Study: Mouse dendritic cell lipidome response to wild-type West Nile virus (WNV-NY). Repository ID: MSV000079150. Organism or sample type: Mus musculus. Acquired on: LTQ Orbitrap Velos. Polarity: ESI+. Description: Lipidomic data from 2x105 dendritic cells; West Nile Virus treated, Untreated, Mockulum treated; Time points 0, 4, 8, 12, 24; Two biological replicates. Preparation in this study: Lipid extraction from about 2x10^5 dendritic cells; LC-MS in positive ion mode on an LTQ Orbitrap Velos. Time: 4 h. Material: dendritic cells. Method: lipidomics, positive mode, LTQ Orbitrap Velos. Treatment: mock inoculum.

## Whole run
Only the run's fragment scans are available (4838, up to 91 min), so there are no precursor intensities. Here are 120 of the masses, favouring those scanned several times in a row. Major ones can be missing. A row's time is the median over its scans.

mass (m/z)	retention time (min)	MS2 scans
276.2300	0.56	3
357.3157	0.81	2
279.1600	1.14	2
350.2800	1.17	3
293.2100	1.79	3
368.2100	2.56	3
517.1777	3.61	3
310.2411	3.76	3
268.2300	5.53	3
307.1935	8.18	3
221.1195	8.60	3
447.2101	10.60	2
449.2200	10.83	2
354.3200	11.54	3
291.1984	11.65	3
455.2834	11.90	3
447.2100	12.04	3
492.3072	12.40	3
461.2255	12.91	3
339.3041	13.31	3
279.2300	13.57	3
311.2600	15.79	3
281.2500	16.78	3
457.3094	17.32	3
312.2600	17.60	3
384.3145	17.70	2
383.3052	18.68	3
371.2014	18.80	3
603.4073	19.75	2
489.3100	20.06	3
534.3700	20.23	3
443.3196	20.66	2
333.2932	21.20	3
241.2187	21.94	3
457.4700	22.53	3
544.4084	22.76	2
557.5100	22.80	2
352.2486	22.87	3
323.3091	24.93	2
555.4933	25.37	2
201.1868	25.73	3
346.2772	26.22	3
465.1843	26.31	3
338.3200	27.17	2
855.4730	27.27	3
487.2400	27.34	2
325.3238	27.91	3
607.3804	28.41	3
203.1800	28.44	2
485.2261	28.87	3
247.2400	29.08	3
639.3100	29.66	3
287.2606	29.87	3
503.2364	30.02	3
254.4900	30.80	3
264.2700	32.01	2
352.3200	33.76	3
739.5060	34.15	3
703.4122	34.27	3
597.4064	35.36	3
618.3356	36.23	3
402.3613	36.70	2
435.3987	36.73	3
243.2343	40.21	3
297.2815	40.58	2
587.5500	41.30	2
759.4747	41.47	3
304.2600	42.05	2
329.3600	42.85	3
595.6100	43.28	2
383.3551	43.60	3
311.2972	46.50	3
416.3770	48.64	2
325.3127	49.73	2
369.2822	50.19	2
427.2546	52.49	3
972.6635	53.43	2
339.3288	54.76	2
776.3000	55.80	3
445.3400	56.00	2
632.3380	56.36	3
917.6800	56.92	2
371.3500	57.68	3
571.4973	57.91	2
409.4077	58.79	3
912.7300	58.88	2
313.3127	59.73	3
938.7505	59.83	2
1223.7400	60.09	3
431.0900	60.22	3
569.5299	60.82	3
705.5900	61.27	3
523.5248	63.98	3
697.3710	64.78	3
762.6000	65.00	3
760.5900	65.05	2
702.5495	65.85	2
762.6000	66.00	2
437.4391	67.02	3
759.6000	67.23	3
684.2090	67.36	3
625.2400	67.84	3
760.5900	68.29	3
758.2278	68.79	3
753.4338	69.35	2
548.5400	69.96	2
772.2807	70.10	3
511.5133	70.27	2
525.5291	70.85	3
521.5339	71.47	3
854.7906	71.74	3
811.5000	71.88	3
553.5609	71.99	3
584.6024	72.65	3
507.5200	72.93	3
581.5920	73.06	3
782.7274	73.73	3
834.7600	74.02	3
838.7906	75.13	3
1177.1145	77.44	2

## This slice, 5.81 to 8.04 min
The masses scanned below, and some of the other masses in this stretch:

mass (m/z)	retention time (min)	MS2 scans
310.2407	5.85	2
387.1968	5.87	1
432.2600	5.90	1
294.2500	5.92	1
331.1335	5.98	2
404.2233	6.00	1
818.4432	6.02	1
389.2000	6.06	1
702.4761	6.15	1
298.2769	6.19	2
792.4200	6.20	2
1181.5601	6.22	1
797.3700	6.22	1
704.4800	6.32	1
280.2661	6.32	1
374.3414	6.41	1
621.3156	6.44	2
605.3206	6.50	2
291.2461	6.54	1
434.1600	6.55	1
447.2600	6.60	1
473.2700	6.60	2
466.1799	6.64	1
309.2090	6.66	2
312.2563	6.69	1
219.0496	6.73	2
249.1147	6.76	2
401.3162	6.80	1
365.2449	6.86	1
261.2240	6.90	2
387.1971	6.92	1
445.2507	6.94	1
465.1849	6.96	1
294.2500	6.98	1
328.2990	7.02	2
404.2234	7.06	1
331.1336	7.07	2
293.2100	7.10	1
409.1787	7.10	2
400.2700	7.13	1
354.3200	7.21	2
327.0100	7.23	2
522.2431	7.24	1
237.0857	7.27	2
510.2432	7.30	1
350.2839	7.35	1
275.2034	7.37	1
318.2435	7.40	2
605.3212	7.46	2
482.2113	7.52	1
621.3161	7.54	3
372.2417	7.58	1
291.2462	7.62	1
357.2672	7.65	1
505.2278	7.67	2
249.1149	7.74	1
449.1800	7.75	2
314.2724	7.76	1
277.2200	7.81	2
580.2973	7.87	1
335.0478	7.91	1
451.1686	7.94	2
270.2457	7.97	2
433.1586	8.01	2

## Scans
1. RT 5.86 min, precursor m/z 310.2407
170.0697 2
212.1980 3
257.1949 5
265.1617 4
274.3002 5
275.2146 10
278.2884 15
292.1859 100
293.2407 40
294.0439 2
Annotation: Composition C18H32NO3+; not identified further. A better scan would help confirm this. Some main peaks are unassigned, so the spectrum may be mixed.

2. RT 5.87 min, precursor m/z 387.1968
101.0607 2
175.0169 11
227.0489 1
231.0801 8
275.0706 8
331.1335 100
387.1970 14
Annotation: Precursor loses C4H8 to 331.1335. Candidate ion formulas, none certain: C19H32O6P+ 0.53. Under C19H32O6P+: assigned ions: 331.1335 C15H24O6P+, 275.0706 C11H16O6P+, 231.0801 C10H16O4P+, 175.0169 C6H8O4P+. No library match.

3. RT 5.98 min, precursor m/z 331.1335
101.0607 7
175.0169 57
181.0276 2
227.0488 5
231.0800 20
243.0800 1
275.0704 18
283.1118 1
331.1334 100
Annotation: Best ion formula, uncertain: C15H24O6P+.
Annotated peaks: m/z 101.0607 C5H9O2+; m/z 175.0169 C6H8O4P+; m/z 227.0488 C10H12O4P+; m/z 231.0800 C10H16O4P+; m/z 275.0704 C11H16O6P+ (C4H8 lost); m/z 331.1334 C15H24O6P+ precursor
Chance of each structure for C15H23O6P [M+H]+: CCCCOP(=O)(OCC1(CO)COC1)Oc1ccccc1 (in silico), p=0.15; none of these, p=0.85

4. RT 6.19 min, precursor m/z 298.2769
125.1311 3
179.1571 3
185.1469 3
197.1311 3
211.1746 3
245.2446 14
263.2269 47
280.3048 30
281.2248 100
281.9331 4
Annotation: Composition C18H36NO2+; not identified further. A better scan would help confirm this. Some main peaks are unassigned, so the spectrum may be mixed.

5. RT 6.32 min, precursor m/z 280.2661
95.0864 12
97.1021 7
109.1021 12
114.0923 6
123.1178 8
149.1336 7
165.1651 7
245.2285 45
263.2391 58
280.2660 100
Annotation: Probably FA 18:2 amide, C18H33NO, as [M+H]+.
Annotated peaks: m/z 95.0864 C7H11+; m/z 97.1021 C7H13+; m/z 109.1021 C8H13+; m/z 114.0923 C6H12NO+; m/z 123.1178 C9H15+; m/z 149.1336 C11H17+; m/z 165.1651 C12H21+; m/z 245.2285 C18H29+ (H2O + NH3 lost); m/z 263.2391 C18H31O+ (NH3 lost); m/z 280.2660 C18H34NO+ precursor

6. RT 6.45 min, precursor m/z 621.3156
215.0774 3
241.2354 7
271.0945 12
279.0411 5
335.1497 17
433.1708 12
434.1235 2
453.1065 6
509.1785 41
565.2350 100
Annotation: Composition C33H51O7P2+; not identified further. A better scan would help confirm this. Some main peaks are unassigned, so the spectrum may be mixed.

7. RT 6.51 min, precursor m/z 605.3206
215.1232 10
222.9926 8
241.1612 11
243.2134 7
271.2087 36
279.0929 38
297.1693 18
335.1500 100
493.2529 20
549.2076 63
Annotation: Composition C33H51O6P2+; not identified further. A better scan would help confirm this.

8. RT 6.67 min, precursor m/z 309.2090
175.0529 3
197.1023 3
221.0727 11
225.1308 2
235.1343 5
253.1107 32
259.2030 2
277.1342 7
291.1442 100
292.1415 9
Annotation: Composition C18H29O4+; not identified further. A better scan would help confirm this. Some main peaks are unassigned, so the spectrum may be mixed.

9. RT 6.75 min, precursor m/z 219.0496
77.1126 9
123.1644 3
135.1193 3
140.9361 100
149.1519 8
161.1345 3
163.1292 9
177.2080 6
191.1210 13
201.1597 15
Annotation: Composition C12H11O2S+; not identified further. A better scan would help confirm this. Some main peaks are unassigned, so the spectrum may be mixed.

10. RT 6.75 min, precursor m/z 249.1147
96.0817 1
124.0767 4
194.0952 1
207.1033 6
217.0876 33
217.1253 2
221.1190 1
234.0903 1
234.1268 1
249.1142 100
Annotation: Best ion formula, uncertain: C14H17O4+.
Annotated peaks: m/z 207.1033 C12H15O3+ (C2H2O lost); m/z 217.0876 C13H13O3+ (CH4O lost); m/z 221.1190 C13H17O3+ (CO lost); m/z 249.1142 C14H17O4+ precursor

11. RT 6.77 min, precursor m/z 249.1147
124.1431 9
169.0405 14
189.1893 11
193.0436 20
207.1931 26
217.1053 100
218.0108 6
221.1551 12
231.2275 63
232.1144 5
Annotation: Best ion formula, uncertain: C14H17O4+. A better scan would help confirm this. Some main peaks are unassigned, so the spectrum may be mixed.

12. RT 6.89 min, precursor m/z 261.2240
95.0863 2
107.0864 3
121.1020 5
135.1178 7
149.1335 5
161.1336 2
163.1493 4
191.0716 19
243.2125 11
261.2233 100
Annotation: Composition C18H29O+; not identified further.
Annotated peaks: m/z 95.0863 C7H11+; m/z 107.0864 C8H11+; m/z 121.1020 C9H13+; m/z 135.1178 C10H15+; m/z 149.1335 C11H17+; m/z 161.1336 C12H17+; m/z 163.1493 C12H19+ (C6H10O lost); m/z 243.2125 C18H27+ (H2O lost); m/z 261.2233 C18H29O+ precursor

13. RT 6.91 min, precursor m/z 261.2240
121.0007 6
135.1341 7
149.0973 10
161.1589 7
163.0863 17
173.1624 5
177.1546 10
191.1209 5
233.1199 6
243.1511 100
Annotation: Composition C18H29O+; not identified further. A better scan would help confirm this. Some main peaks are unassigned, so the spectrum may be mixed.

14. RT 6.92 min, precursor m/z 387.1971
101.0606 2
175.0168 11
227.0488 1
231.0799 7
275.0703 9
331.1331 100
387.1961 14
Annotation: Precursor loses C4H8 to 331.1331. Candidate ion formulas, none certain: C19H32O6P+ 0.21. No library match.

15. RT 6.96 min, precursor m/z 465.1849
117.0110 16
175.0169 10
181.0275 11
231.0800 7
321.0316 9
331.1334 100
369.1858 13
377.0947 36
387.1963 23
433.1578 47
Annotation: Precursor loses CH4O to 433.1578. Candidate ion formulas, none certain: C20H35O8P2+ 0.43. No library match.

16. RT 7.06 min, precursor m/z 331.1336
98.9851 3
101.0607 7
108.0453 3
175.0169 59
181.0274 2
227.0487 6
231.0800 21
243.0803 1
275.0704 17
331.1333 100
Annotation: Best ion formula, uncertain: C15H24O6P+.
Annotated peaks: m/z 98.9851 H4O4P+; m/z 101.0607 C5H9O2+; m/z 175.0169 C6H8O4P+; m/z 227.0487 C10H12O4P+; m/z 231.0800 C10H16O4P+; m/z 275.0704 C11H16O6P+ (C4H8 lost); m/z 331.1333 C15H24O6P+ precursor
Chance of each structure for C15H23O6P [M+H]+: CCCCOP(=O)(OCC1(CO)COC1)Oc1ccccc1 (in silico), p=0.15; none of these, p=0.85

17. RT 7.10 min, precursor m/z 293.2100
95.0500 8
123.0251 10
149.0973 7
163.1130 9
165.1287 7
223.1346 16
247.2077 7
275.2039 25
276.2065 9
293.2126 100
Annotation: No confident formula. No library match.

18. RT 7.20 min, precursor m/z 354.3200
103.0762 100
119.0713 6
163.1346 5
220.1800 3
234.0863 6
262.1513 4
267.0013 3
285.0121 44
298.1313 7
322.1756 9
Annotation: Small ions: 119.0713 C5H11O3+, 103.0762 C5H11O2+. No confident formula. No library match.

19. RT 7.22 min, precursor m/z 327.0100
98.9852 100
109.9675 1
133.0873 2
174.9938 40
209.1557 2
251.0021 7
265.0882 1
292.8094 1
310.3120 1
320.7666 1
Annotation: Best ion formula, uncertain: C9H19Cl3O4P+.

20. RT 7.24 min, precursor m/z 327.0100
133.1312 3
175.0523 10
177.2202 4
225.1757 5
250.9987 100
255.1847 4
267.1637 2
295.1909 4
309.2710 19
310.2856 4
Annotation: Best ion formula, uncertain: C9H19Cl3O4P+. A better scan would help confirm this.

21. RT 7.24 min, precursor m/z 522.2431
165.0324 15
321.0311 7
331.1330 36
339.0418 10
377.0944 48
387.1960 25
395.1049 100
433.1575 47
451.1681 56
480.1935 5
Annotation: Candidate ion formulas, none certain: C23H42NO8P2+ 0.21. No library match.

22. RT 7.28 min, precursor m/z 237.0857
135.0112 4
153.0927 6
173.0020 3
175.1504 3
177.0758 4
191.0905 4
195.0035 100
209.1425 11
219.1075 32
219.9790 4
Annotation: Probably not a sample metabolite as such: calcium adduct ion, CaC8H21O3S+. A better scan would help confirm this.

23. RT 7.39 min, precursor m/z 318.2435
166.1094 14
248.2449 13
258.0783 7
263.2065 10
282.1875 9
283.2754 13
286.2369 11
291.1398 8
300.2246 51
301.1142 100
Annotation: Best ion formula, uncertain: C18H33NNaO2+. This ion alone may not settle the call.

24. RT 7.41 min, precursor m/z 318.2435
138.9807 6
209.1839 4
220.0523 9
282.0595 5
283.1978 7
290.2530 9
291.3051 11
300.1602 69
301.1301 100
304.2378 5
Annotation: Best ion formula, uncertain: C18H33NNaO2+. This ion alone may not settle the call.

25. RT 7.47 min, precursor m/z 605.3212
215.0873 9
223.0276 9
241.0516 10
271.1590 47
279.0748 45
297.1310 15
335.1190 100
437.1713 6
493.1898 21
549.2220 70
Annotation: Composition C33H51O6P2+; not identified further. A better scan would help confirm this.

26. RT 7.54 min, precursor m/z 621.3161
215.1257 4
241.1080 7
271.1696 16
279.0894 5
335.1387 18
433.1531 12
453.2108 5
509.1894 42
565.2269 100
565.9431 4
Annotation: Composition C33H51O7P2+; not identified further. A better scan would help confirm this.

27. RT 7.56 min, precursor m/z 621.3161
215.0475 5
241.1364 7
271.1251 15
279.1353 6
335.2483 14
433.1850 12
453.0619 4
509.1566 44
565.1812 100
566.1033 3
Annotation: Composition C33H51O7P2+; not identified further. A better scan would help confirm this. Some main peaks are unassigned, so the spectrum may be mixed.

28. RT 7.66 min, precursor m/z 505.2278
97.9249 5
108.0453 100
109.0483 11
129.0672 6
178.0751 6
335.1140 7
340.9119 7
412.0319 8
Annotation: Small ions: 129.0672 C5H9N2O2+, 108.0453 C6H6NO+. Candidate ion formulas, none certain: C18H37N2O14+ 0.09. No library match.

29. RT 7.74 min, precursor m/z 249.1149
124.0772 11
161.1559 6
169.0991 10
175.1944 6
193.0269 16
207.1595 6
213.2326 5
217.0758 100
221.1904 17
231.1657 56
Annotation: Best ion formula, uncertain: C14H17O4+. A better scan would help confirm this. Some main peaks are unassigned, so the spectrum may be mixed.

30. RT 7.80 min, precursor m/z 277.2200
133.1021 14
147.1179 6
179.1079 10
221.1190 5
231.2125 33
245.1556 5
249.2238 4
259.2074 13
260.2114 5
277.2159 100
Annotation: Precursor loses CO to 249.2238. No confident formula. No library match.

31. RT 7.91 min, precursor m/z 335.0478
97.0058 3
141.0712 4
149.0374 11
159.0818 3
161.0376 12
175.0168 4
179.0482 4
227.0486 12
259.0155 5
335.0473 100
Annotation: Probably not a sample metabolite as such: calcium adduct ion, CaC14H15O7+.

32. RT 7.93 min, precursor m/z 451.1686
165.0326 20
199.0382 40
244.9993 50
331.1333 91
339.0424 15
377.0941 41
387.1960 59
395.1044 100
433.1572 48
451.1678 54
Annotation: Precursor loses H2O to 433.1572, C4H8 to 395.1044. Candidate ion formulas, none certain: C25H29ClNaO4+ 0.10. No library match.

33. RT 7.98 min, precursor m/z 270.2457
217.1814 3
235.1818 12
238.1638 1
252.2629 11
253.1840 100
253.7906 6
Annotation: Best ion formula, uncertain: C16H32NO2+. Some main peaks are unassigned, so the spectrum may be mixed.

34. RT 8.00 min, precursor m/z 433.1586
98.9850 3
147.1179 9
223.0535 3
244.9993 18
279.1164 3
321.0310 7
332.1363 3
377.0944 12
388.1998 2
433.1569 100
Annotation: Precursor loses C4H8 to 377.0944. Small ions: 147.1179 C11H15+. No confident formula. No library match.

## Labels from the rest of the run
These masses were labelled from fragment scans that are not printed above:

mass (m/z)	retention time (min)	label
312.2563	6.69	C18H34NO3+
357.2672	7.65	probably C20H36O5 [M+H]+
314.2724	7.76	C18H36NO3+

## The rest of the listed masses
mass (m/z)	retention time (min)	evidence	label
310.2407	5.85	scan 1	probably C18H32NO3+ (the spectrum may be mixed)
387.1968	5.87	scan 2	unknown
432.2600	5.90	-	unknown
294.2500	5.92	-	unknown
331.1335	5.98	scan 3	tentatively C15H24O6P+
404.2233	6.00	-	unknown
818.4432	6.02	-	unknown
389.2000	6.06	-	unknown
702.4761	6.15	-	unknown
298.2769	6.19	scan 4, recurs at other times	probably C18H36NO2+ (the spectrum may be mixed) (perhaps background, or a peak's tail)
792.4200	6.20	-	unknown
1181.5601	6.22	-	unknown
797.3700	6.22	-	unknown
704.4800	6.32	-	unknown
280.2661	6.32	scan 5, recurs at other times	likely FA 18:2 amide, C18H33NO [M+H]+ (perhaps background, or a peak's tail)
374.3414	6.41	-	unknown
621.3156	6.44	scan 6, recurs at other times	probably C33H51O7P2+ (the spectrum may be mixed) (perhaps background, or a peak's tail)
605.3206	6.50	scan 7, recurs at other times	probably C33H51O6P2+ (perhaps background, or a peak's tail)
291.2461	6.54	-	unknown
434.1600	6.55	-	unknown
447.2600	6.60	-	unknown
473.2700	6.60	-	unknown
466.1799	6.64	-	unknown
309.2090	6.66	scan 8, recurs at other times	probably C18H29O4+ (the spectrum may be mixed) (perhaps background, or a peak's tail)
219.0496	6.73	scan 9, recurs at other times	probably C12H11O2S+ (the spectrum may be mixed) (perhaps background, or a peak's tail)
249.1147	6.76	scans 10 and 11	tentatively C14H17O4+
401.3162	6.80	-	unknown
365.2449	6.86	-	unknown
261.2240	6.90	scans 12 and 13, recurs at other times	C18H29O+ (perhaps background, or a peak's tail)
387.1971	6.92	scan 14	unknown
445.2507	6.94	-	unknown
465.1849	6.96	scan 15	unknown
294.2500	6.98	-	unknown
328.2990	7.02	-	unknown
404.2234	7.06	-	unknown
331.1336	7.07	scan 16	tentatively C15H24O6P+
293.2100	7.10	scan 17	unknown
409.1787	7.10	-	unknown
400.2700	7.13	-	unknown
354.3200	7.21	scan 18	unknown
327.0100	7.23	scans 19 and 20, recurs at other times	tentatively C9H19Cl3O4P+ (perhaps background, or a peak's tail)
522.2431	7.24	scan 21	unknown
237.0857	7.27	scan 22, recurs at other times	probably a calcium adduct ion (perhaps background, or a peak's tail)
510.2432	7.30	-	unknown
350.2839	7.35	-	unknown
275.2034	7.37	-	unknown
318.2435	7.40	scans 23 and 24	tentatively C18H33NNaO2+
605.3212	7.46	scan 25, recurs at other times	probably C33H51O6P2+ (perhaps background, or a peak's tail)
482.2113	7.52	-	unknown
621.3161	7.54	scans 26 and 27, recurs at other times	probably C33H51O7P2+ (perhaps background, or a peak's tail)
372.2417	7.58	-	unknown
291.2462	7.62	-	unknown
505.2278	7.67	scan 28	unknown
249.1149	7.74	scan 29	tentatively C14H17O4+ (the spectrum may be mixed)
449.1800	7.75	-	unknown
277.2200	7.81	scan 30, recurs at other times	unknown (perhaps background, or a peak's tail)
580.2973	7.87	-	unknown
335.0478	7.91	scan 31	probably a calcium adduct ion
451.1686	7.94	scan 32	unknown
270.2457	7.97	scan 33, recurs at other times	tentatively C16H32NO2+ (the spectrum may be mixed) (perhaps background, or a peak's tail)
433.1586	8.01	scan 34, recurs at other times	unknown (perhaps background, or a peak's tail)